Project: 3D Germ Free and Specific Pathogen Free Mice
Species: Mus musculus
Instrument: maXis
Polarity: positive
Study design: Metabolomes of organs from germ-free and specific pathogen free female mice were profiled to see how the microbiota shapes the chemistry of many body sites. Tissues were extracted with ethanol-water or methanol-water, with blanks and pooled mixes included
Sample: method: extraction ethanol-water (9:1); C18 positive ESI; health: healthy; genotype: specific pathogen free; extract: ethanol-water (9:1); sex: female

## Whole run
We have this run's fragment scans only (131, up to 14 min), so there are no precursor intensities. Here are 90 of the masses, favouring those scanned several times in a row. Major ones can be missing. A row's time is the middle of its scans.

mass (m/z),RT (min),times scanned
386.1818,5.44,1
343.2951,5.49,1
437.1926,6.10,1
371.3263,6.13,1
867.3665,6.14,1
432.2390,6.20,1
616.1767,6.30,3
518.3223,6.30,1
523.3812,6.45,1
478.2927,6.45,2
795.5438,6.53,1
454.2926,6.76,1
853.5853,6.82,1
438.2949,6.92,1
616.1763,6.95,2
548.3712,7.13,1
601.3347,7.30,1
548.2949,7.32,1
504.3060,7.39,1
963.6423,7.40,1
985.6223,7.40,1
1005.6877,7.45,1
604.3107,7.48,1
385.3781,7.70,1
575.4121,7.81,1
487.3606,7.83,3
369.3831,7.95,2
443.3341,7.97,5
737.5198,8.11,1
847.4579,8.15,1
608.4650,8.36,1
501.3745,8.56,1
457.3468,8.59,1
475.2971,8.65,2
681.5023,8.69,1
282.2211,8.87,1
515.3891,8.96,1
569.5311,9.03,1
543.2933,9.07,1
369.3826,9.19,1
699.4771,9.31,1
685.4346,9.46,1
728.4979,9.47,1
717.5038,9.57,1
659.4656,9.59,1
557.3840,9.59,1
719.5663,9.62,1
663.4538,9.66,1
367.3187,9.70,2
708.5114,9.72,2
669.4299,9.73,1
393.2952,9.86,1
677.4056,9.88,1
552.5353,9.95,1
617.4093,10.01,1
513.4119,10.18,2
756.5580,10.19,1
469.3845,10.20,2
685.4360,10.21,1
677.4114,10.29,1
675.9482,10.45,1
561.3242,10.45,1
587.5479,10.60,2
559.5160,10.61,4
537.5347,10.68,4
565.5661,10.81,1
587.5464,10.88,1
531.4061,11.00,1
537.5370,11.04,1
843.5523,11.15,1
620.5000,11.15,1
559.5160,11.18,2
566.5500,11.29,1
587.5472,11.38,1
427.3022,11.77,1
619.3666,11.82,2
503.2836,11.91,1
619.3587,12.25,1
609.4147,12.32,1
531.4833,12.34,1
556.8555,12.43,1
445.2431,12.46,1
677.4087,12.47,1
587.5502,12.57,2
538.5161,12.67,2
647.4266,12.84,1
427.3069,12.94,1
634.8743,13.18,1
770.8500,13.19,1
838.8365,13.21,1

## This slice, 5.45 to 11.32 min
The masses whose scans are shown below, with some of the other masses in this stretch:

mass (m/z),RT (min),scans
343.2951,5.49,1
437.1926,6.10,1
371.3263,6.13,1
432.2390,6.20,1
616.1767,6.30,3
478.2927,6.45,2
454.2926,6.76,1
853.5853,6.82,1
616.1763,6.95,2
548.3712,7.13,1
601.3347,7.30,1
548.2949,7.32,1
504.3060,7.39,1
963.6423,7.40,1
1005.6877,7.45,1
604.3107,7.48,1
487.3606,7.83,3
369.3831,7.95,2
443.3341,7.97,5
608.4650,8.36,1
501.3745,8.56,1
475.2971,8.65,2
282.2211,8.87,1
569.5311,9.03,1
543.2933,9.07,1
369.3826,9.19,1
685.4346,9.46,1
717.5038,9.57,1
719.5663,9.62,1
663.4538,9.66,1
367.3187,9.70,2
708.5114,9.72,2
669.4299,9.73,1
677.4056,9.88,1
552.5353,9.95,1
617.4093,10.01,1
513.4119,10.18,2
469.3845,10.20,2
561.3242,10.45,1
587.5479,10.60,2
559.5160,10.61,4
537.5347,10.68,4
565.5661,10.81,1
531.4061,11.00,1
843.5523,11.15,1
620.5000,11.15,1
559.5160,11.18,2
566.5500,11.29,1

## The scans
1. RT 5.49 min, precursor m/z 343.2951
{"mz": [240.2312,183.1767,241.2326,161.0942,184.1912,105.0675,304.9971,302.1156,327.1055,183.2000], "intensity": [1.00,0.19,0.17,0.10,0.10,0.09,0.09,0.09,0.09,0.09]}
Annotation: The ion is C19H39N2O3+. (p = 0.97). Likely class: Carboxylic acids and derivatives.
Fragment ions: 240.2312 C15H30NO+

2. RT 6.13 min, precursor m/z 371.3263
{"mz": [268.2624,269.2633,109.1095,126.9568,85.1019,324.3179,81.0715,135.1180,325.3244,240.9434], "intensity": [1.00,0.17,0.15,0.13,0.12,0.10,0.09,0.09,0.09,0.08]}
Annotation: The ion is C21H43N2O3+. (p = 0.99).
Fragment ions: 85.1019 C6H13+; 268.2624 C17H34NO+

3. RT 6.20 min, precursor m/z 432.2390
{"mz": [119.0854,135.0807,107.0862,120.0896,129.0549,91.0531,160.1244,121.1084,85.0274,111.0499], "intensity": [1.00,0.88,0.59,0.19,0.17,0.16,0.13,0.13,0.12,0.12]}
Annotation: The ion is C24H34NO6+. A better scan would help confirm this. (p = 0.91).
Fragment ions: 107.0862 C8H11+; 119.0854 C9H11+; 129.0549 C6H9O3+; 135.0807 C9H11O+; 160.1244 C12H16+•

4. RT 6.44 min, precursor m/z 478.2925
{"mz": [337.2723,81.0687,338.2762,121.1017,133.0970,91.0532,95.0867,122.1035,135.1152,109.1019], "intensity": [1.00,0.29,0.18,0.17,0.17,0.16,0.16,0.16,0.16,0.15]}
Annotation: Lipid: LPE 18:2 (C23H44NO7P, [M+H]+). The chain is known only by its carbons and double bonds.
Fragment ions: 109.1019 C8H13+; 121.1017 C9H13+; 337.2723 C21H37O3+

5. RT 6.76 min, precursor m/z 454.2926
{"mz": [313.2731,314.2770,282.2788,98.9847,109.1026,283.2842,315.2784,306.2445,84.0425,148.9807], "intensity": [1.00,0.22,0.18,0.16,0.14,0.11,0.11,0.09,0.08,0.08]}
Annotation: Level 3: LPE 16:0 | C21H44NO7P | [M+H]+.
Fragment ions: 98.9847 H4O4P+; 282.2788 C18H36NO+; 306.2445 C19H32NO2+; 313.2731 C19H37O3+

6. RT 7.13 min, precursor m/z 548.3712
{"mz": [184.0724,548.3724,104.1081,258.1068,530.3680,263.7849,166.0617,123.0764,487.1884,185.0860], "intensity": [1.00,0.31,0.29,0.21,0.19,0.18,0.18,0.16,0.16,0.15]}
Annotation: Likely the lipid LPC 20:2 (C28H54NO7P, [M+H]+).

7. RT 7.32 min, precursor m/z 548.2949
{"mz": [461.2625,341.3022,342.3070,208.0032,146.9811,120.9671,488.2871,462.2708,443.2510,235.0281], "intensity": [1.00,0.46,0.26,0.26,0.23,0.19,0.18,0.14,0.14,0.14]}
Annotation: A weak lead: LPS 18:0, C24H48NO9P, [M+Na]+.

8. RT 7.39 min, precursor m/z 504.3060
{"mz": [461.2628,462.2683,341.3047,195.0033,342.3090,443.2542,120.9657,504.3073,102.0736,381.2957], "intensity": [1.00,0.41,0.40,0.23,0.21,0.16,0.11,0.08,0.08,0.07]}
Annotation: A weak lead: LPE 18:0, C23H48NO7P, [M+Na]+. (p = 0.61).
Fragment ions: 195.0033 C3H9NaO6P+; 341.3047 C21H41O3+; 381.2957 C21H42NaO4+; 443.2542 C21H41NaO6P+; 461.2628 C21H43NaO7P+; 504.3073 precursor

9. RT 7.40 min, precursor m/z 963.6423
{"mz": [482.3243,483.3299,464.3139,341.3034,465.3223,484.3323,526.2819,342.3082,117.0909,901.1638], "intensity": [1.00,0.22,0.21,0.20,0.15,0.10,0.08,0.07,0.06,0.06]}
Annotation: Appears at about the same time as scan 8, and together they fit one molecule, C23H48NO7P, as [M+Na]+ there and [2M+H]+ here. That would make the ion C46H97N2O14P2+.
Fragment ions: 117.0909 C6H13O2+; 341.3034 C21H41O3+

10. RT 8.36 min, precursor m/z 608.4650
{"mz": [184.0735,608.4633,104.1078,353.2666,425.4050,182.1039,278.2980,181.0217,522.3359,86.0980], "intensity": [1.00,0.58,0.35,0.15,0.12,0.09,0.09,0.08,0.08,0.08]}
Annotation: Lipid: LPC 24:0 (C32H66NO7P, [M+H]+). The spectrum gives chain length, not branching or attachment site.
Fragment ions: 104.1078 C5H14NO+; 184.0735 C5H15NO4P+; 608.4633 precursor

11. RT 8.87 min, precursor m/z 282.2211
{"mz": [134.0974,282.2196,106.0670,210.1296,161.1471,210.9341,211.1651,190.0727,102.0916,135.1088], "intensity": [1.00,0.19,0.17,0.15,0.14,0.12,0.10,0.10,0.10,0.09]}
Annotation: [M+H]+ of C20H27N; best candidate, uncertain: DBDPA, CC(C)(C)c1ccc(Nc2ccc(C(C)(C)C)cc2)cc1. (p = 0.52). Likely class: Benzene and substituted derivatives.
Fragment ions: 134.0974 C9H12N+; 282.2196 precursor
Chance of each structure for C20H27N [M+H]+: DBDPA, CC(C)(C)c1ccc(Nc2ccc(C(C)(C)C)cc2)cc1 (52%); N-phenyl-4-(2,4,4-trimethylpentan-2-yl)aniline, CC(C)(C)CC(C)(C)c1ccc(Nc2ccccc2)cc1 (13%); other (35%)

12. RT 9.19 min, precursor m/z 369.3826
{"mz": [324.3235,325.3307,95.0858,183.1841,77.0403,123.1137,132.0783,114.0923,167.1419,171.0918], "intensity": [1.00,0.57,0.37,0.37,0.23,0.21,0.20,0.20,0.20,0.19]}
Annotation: Ion formula probably C23H49N2O+.

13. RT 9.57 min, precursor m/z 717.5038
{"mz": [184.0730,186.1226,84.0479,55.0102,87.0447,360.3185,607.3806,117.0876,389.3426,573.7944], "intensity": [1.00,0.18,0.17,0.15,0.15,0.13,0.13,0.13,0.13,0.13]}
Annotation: Small ions: 87.0447 C4H7O2+.

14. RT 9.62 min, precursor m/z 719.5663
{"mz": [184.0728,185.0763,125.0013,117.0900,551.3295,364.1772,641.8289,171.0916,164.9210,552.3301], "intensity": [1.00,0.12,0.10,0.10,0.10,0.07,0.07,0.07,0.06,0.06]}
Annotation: A weak lead: SM 34:1;O3, C39H79N2O7P, [M+H]+. (p = 0.58).
Fragment ions: 117.0900 C6H13O2+; 171.0916 C11H11N2+; 184.0728 C5H15NO4P+

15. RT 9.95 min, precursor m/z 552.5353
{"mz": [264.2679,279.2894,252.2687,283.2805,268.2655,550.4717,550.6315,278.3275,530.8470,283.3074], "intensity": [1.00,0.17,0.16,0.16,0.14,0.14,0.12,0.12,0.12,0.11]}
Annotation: [M+H]+ of Cer 18:1;O2/17:0, C35H69NO3 (rule-based lipid annotation).
Fragment ions: 252.2687 C17H34N+; 264.2679 C18H34N+

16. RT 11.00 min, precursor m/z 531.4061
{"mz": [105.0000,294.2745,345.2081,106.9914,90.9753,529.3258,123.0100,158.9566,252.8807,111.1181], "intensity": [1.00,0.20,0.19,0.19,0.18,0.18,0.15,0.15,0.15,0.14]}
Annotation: C30H59O5S+; most likely C30H58O5S as [M+H]+. No structure assigned. Much of the strong signal is not assigned to this ion.

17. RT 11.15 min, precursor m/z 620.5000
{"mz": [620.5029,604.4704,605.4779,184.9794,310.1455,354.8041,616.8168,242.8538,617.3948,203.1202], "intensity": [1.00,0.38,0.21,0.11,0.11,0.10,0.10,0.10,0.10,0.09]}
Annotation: Ion formula probably C34H71NO6P+.

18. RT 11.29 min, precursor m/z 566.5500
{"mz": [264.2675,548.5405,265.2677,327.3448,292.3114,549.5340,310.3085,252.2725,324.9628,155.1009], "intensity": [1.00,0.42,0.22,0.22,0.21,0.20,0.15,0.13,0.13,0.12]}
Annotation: [M+H]+ of Cer 18:1;O2/18:0, C36H71NO3 (rule-based lipid annotation). Double-bond positions are not determined.
Fragment ions: 264.2675 C18H34N+; 310.3085 C20H40NO+; 548.5405 C36H70NO2+

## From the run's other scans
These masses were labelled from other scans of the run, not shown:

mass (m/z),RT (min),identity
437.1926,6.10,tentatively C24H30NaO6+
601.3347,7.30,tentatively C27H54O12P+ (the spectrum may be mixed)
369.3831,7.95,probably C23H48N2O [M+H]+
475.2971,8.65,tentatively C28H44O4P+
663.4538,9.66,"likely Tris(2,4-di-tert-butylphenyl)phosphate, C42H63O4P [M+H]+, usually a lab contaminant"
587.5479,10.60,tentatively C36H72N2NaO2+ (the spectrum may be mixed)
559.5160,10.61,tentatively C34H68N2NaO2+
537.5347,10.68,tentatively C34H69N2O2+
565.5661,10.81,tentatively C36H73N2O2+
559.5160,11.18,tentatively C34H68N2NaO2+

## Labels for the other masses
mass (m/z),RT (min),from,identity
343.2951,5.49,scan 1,C19H39N2O3+
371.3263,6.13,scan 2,C21H43N2O3+
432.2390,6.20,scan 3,probably C24H34NO6+
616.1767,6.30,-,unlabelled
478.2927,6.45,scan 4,"LPE 18:2, C23H44NO7P [M+H]+"
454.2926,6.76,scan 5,"LPE 16:0, C21H44NO7P [M+H]+"
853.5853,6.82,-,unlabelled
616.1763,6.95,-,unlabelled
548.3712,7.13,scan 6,"likely LPC 20:2, C28H54NO7P [M+H]+"
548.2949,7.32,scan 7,"tentatively LPS 18:0, C24H48NO9P [M+Na]+"
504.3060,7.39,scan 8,"tentatively LPE 18:0, C23H48NO7P [M+Na]+"
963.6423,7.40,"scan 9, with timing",probably [2M+H]+ of the molecule that gives 504.3060 (tentatively LPE 18:0)
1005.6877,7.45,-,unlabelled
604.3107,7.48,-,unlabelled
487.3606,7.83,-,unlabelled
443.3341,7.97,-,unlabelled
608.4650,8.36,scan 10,"LPC 24:0, C32H66NO7P [M+H]+"
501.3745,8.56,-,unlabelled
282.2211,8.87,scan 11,"tentatively DBDPA, C20H27N [M+H]+, usually a lab contaminant"
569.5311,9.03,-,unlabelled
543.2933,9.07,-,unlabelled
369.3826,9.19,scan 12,tentatively C23H49N2O+
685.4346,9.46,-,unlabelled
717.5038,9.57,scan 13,unlabelled
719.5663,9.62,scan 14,"tentatively SM 34:1;O3, C39H79N2O7P [M+H]+"
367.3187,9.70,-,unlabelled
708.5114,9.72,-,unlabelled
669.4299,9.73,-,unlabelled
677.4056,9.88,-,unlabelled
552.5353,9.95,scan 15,"Cer 18:1;O2/17:0, C35H69NO3 [M+H]+"
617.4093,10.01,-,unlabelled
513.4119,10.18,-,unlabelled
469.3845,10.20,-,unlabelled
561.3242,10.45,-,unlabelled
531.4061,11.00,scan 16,probably C30H58O5S [M+H]+ (the spectrum may be mixed)
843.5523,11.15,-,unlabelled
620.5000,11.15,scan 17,tentatively C34H71NO6P+
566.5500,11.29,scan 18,"Cer 18:1;O2/18:0, C36H71NO3 [M+H]+"

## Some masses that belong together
- At 7.39 min, 2 masses probably come from one molecule, tentatively LPE 18:0 (C23H48NO7P): 504.3060 [M+Na]+ and 963.6423 [2M+H]+.